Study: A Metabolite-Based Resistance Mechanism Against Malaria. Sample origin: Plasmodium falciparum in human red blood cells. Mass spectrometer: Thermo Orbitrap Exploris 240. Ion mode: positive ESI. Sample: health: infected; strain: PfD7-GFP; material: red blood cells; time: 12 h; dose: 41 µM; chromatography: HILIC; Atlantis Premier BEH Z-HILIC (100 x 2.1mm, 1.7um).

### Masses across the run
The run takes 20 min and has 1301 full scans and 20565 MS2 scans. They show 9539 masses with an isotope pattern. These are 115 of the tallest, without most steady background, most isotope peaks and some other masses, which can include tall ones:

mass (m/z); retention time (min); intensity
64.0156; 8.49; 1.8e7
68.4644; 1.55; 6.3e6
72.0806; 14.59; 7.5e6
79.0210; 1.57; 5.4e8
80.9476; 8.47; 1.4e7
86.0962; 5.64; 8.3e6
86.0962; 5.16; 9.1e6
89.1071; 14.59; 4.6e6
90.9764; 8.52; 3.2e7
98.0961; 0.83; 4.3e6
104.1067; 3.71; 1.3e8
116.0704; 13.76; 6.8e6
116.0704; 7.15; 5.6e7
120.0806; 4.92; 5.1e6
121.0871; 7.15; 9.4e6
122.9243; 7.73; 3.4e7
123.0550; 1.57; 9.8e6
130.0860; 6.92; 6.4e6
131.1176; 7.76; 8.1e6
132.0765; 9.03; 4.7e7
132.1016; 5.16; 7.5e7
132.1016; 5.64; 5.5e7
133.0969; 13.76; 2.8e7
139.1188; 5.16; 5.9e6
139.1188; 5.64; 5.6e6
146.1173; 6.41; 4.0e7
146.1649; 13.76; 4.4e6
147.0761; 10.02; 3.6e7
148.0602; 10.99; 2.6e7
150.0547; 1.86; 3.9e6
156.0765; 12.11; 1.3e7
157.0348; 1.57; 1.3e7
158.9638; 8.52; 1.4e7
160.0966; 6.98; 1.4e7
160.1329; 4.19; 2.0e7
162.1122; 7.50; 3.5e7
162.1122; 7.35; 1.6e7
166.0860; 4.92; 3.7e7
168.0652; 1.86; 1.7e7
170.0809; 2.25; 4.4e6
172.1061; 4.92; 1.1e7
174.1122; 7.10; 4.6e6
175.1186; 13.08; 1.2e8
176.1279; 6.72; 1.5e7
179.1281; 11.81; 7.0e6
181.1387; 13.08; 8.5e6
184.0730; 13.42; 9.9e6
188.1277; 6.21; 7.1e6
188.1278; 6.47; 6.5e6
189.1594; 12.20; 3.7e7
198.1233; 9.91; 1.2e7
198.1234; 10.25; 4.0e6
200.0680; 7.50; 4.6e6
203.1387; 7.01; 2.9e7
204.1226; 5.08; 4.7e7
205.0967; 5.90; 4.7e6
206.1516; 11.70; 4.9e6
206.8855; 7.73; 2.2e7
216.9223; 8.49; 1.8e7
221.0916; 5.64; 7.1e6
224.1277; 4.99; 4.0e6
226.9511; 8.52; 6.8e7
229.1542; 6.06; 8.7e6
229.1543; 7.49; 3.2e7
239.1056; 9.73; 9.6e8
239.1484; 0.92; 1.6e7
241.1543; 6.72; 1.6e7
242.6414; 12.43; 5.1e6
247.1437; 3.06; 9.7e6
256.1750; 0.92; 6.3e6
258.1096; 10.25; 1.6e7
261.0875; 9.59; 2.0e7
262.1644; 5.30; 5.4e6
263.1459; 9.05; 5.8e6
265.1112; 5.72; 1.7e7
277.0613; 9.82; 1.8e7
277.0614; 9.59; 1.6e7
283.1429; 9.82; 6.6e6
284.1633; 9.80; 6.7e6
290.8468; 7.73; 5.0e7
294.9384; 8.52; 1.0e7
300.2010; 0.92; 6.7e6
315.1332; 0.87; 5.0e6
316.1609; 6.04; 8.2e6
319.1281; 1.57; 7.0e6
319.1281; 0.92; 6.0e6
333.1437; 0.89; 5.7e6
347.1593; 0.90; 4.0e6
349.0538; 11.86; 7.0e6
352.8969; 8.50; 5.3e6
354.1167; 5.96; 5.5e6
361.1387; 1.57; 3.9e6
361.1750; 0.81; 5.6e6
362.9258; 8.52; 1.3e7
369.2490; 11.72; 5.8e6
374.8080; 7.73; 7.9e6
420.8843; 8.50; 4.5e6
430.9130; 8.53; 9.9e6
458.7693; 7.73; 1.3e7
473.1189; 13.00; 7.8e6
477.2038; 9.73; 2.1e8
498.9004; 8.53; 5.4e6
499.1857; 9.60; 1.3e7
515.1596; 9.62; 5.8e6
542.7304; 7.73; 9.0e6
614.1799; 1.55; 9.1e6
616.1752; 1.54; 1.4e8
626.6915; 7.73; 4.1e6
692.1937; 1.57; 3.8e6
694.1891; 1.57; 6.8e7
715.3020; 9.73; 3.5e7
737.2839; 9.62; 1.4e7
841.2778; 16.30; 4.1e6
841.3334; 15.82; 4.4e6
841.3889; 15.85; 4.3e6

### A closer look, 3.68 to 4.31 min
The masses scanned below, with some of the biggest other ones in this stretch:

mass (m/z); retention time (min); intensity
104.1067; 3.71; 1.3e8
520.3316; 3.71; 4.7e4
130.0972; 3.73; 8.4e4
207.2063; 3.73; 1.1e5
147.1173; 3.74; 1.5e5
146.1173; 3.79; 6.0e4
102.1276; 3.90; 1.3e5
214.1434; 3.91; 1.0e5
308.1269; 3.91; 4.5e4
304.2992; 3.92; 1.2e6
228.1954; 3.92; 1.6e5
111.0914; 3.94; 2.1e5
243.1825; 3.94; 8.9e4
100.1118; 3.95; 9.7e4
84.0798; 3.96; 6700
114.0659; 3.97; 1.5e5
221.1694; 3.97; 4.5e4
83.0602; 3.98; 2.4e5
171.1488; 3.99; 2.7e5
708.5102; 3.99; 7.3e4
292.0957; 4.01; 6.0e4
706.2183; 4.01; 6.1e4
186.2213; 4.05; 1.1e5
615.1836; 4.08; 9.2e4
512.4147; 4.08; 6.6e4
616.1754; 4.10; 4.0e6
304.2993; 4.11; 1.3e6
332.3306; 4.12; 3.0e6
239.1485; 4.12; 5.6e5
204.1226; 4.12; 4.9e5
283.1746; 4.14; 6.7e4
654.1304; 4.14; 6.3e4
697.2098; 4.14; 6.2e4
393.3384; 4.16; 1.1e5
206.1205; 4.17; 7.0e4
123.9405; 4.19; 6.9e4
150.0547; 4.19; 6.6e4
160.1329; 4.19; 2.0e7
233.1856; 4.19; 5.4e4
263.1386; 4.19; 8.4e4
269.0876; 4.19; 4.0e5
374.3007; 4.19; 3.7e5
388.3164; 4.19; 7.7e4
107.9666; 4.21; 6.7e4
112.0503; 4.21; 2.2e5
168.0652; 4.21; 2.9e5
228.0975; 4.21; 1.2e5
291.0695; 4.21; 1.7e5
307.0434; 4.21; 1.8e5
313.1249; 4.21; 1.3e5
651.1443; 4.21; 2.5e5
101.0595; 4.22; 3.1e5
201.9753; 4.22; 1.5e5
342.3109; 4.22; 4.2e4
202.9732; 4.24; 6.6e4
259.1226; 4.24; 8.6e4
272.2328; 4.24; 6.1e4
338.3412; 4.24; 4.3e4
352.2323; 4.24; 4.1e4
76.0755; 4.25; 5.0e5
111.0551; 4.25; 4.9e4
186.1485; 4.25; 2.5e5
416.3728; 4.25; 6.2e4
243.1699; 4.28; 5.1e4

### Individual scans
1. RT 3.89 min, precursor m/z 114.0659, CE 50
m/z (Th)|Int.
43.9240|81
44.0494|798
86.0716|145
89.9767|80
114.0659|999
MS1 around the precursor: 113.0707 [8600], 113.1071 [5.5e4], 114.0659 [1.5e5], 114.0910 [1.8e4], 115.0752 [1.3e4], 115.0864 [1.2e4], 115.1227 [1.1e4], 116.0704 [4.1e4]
Likely formula C4H7N3O ([M+H]+, ion C4H8N3O+). Confidence 0.90.

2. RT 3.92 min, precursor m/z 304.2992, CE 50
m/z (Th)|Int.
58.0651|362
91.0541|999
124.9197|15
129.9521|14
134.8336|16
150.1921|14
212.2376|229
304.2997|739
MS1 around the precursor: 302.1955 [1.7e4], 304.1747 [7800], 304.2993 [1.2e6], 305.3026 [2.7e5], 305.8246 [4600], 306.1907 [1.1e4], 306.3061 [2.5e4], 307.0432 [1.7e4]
Composition C21H38N+; not identified further. Confidence 1.00. Class: Benzene and substituted derivatives.

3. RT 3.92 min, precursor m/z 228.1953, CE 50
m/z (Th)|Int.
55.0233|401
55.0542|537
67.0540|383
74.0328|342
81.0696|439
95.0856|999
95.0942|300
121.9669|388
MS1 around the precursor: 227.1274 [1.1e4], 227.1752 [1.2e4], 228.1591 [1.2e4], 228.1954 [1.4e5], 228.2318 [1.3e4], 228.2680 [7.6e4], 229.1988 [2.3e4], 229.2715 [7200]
Composition C13H26NO2+; not identified further. Confidence 1.00.

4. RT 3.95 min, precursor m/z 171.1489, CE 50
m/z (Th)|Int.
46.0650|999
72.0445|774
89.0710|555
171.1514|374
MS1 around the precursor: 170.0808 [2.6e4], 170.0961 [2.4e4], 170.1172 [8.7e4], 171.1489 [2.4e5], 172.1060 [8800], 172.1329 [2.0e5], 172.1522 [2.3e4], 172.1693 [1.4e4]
Best structure, with high confidence: 3-Cyclohexyl-1,1-dimethylurea, CN(C)C(=O)NC1CCCCC1 (C9H18N2O, [M+H]+). Confidence 0.90.
Ranked candidates for C9H18N2O [M+H]+: 3-Cyclohexyl-1,1-dimethylurea, CN(C)C(=O)NC1CCCCC1: 90%; none of these: 10%

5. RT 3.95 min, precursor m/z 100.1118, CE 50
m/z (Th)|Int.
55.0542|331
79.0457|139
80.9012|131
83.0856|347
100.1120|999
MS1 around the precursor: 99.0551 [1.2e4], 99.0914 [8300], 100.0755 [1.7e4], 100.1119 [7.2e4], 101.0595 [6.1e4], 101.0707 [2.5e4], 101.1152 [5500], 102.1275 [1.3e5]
Composition C6H14N+; not identified further. Confidence 1.00.

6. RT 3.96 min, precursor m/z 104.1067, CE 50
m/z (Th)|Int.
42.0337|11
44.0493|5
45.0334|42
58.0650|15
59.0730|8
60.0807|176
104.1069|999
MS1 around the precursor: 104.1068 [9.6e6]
[M]+ of Choline (C5H14NO); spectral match. C[N+](C)(C)CCO

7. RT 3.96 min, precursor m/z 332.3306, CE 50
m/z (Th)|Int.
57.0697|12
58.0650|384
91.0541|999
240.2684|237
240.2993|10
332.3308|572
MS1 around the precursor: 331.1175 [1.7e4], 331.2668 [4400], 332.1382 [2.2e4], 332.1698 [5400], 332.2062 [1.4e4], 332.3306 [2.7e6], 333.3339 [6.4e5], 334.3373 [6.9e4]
Composition C23H42N+; not identified further. Confidence 1.00.

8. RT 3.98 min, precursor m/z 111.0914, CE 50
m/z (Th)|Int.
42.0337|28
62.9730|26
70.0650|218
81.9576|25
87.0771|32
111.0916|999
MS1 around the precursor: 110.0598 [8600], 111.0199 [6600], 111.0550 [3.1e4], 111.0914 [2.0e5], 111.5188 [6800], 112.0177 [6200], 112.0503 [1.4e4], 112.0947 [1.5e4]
Composition C6H11N2+; not identified further. Confidence 0.99.

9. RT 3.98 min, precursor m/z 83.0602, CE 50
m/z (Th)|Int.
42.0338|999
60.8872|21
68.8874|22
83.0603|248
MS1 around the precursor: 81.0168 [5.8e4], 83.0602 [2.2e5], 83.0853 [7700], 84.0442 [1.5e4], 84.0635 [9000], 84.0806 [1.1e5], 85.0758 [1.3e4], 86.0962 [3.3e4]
Composition C4H7N2+; not identified further. Confidence 1.00.

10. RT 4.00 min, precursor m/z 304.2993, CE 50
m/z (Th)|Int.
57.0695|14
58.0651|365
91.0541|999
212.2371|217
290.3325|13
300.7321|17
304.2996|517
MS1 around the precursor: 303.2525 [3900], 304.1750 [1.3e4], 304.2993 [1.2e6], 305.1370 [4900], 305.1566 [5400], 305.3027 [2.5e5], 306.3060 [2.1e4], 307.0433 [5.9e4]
Composition C21H38N+; not identified further. Confidence 1.00.

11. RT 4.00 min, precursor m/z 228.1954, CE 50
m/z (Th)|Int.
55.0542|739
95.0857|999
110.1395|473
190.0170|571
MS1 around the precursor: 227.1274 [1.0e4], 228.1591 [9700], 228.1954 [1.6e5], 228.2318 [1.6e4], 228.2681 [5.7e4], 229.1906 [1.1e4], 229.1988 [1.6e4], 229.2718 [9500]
Composition C13H26NO2+; not identified further. Confidence 0.98.

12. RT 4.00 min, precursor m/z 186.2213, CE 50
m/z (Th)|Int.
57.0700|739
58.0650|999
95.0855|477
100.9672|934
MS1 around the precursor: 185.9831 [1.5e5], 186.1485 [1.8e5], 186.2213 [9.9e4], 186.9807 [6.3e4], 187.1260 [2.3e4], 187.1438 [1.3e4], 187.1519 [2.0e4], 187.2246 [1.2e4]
Composition C12H28N+; not identified further. Confidence 0.99.

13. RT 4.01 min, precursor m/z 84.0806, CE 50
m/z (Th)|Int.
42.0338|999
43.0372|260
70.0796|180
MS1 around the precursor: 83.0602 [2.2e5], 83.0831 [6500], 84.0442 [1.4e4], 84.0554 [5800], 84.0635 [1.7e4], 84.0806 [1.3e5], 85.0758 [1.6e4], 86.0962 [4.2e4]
Composition C5H10N+; not identified further. May be an in-source fragment. Confidence 1.00.

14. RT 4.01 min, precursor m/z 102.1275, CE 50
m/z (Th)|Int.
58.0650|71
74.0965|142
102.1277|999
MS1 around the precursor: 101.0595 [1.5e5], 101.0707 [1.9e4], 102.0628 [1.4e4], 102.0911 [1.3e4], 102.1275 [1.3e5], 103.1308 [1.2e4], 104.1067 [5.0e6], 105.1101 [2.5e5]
Likely formula C6H15N ([M+H]+, ion C6H16N+). Confidence 0.91.
Ranked candidates for C6H15N [M+H]+: Triethylamine, CCN(CC)CC: 45%; none of these: 55%

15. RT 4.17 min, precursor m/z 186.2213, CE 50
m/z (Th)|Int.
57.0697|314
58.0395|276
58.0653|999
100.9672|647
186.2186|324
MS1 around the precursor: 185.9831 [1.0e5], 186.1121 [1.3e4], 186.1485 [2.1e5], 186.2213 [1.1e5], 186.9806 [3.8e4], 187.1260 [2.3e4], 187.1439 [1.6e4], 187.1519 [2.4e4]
Composition C12H28N+; not identified further. Confidence 1.00.

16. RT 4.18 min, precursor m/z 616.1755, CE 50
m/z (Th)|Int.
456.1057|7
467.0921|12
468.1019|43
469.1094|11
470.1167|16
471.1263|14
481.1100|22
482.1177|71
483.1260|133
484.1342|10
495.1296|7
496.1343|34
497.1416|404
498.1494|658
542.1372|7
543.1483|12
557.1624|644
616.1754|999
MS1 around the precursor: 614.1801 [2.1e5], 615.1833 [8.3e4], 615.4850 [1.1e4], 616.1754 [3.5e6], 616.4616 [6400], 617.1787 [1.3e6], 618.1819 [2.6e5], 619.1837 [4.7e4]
Ranked ion formulas (unconfirmed): C28H30N3O13+, score 0.21. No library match.

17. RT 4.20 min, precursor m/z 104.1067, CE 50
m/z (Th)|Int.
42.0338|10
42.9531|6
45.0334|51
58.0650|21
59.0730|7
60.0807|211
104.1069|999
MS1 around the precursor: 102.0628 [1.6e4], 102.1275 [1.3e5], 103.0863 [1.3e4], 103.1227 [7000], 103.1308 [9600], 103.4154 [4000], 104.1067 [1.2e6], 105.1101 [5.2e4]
Composition C5H14NO+; not identified further. Confidence 1.00.

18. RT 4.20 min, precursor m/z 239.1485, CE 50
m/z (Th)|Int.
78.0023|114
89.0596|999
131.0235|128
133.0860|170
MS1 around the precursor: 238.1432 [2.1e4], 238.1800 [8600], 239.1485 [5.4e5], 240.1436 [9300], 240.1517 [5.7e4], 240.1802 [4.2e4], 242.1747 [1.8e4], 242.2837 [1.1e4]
[M+H]+ of C10H22O6; best candidate, uncertain: pentaethylene glycol, OCCOCCOCCOCCOCCO. Confidence 0.59.
Ranked candidates for C10H22O6 [M+H]+: pentaethylene glycol, OCCOCCOCCOCCOCCO: 59%; none of these: 41%

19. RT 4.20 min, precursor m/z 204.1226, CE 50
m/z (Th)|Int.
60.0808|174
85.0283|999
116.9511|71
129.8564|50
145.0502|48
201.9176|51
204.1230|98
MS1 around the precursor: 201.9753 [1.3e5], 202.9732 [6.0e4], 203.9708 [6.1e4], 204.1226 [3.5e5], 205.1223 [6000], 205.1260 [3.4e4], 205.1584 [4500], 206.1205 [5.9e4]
Composition C9H18NO4+; not identified further. Confidence 1.00. Class: Carboxylic acids and derivatives.

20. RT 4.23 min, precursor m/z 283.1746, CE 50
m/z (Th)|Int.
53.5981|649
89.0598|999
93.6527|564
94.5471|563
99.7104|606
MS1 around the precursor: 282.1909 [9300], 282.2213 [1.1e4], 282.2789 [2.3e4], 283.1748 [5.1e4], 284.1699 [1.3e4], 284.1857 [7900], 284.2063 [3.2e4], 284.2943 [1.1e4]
Composition C12H27O7+; not identified further. A better scan would help confirm this. Some main peaks are unassigned, so the spectrum may be mixed.

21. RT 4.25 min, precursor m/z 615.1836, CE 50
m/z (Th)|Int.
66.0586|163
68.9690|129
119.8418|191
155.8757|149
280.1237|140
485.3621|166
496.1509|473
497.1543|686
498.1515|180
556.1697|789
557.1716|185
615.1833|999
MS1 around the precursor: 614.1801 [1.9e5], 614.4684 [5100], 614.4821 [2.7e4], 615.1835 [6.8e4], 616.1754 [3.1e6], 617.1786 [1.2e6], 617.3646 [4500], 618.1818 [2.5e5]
C31H26ClF2N8O2+ fits the precursor's mass; [M+H]+ of C31H25ClF2N8O2. Structure not assigned.

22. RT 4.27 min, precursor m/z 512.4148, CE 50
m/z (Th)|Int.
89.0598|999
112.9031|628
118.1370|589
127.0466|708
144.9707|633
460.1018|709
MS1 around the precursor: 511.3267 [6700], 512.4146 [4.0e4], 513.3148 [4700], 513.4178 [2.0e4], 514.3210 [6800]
Composition C26H58NO8+; not identified further. A better scan would help confirm this. Some main peaks are unassigned, so the spectrum may be mixed.

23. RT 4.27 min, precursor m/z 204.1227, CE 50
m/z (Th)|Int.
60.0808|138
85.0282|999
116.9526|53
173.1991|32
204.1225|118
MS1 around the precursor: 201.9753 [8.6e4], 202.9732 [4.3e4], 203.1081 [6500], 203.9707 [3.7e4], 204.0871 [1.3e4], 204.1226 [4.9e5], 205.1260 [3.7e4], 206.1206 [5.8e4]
[M]+ of C9H18NO4; a weak lead is Acetylcarnitine, CC(=O)OC(CC(=O)O)C[N+](C)(C)C or something close to it. Confidence 0.56.

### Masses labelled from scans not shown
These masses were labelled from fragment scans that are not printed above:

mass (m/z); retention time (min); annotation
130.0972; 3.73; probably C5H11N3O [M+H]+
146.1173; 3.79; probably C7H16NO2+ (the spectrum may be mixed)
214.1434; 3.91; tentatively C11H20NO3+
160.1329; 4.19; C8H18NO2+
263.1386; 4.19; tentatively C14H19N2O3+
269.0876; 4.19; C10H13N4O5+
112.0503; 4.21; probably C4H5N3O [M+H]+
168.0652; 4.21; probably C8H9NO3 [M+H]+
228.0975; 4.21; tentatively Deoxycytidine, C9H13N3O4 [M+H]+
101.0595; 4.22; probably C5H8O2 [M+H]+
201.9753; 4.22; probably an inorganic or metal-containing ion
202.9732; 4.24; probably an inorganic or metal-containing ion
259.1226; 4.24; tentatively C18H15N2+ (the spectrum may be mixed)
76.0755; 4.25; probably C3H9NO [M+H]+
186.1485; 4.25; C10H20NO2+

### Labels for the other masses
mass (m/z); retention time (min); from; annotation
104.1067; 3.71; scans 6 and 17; putatively Choline, C5H14NO [M]+
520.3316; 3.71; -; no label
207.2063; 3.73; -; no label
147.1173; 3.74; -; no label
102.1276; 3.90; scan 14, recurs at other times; probably C6H15N [M+H]+ (perhaps background, or a peak's tail)
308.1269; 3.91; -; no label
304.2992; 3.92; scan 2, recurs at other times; C21H38N+ (perhaps background, or a peak's tail)
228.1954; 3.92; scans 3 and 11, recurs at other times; C13H26NO2+ (perhaps background, or a peak's tail)
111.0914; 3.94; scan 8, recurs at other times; C6H11N2+ (perhaps background, or a peak's tail)
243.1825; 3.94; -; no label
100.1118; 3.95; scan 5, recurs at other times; C6H14N+ (perhaps background, or a peak's tail)
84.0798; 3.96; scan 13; C5H10N+
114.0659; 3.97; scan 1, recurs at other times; probably C4H7N3O [M+H]+ (perhaps background, or a peak's tail)
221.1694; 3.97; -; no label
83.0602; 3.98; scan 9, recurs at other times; C4H7N2+ (perhaps background, or a peak's tail)
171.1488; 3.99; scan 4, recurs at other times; 3-Cyclohexyl-1,1-dimethylurea, C9H18N2O [M+H]+ (perhaps background, or a peak's tail)
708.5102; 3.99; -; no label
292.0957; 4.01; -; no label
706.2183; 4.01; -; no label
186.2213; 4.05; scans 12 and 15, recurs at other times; C12H28N+ (perhaps background, or a peak's tail)
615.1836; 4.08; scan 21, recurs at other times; probably C31H25ClF2N8O2 [M+H]+ (perhaps background, or a peak's tail)
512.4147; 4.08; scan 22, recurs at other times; probably C26H58NO8+ (the spectrum may be mixed) (perhaps background, or a peak's tail)
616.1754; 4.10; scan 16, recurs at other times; no label (perhaps background, or a peak's tail)
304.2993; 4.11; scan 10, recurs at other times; C21H38N+ (perhaps background, or a peak's tail)
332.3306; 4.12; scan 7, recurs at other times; C23H42N+ (perhaps background, or a peak's tail)
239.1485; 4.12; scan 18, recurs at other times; tentatively pentaethylene glycol, C10H22O6 [M+H]+, usually a lab contaminant (perhaps background, or a peak's tail)
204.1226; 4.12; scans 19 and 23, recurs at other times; tentatively Acetylcarnitine or an isomer, C9H18NO4 [M]+ (perhaps background, or a peak's tail)
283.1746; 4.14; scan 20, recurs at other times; probably C12H27O7+ (the spectrum may be mixed) (perhaps background, or a peak's tail)
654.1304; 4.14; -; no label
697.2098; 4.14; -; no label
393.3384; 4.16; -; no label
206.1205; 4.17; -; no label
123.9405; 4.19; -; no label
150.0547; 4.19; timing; probably [M+H-H2O]+ of the molecule that gives 168.0652 (C8H9NO3)
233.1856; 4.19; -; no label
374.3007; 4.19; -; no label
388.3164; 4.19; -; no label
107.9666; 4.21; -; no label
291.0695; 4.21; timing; probably [M+Na]+ of the molecule that gives 269.0876 (C10H12N4O5)
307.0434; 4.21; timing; probably [M+K]+ of the molecule that gives 269.0876 (C10H12N4O5)
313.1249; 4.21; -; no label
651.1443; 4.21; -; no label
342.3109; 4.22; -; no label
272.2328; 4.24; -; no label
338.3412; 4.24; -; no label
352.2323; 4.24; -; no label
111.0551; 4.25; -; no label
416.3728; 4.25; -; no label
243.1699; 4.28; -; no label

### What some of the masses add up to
- At 4.19 min, 3 masses probably come from one molecule, C10H12N4O5: 269.0876 [M+H]+, 291.0695 [M+Na]+ and 307.0434 [M+K]+.
- At 4.21 min, 2 masses probably come from one molecule, C8H9NO3: 168.0652 [M+H]+ and 150.0547 [M+H-H2O]+.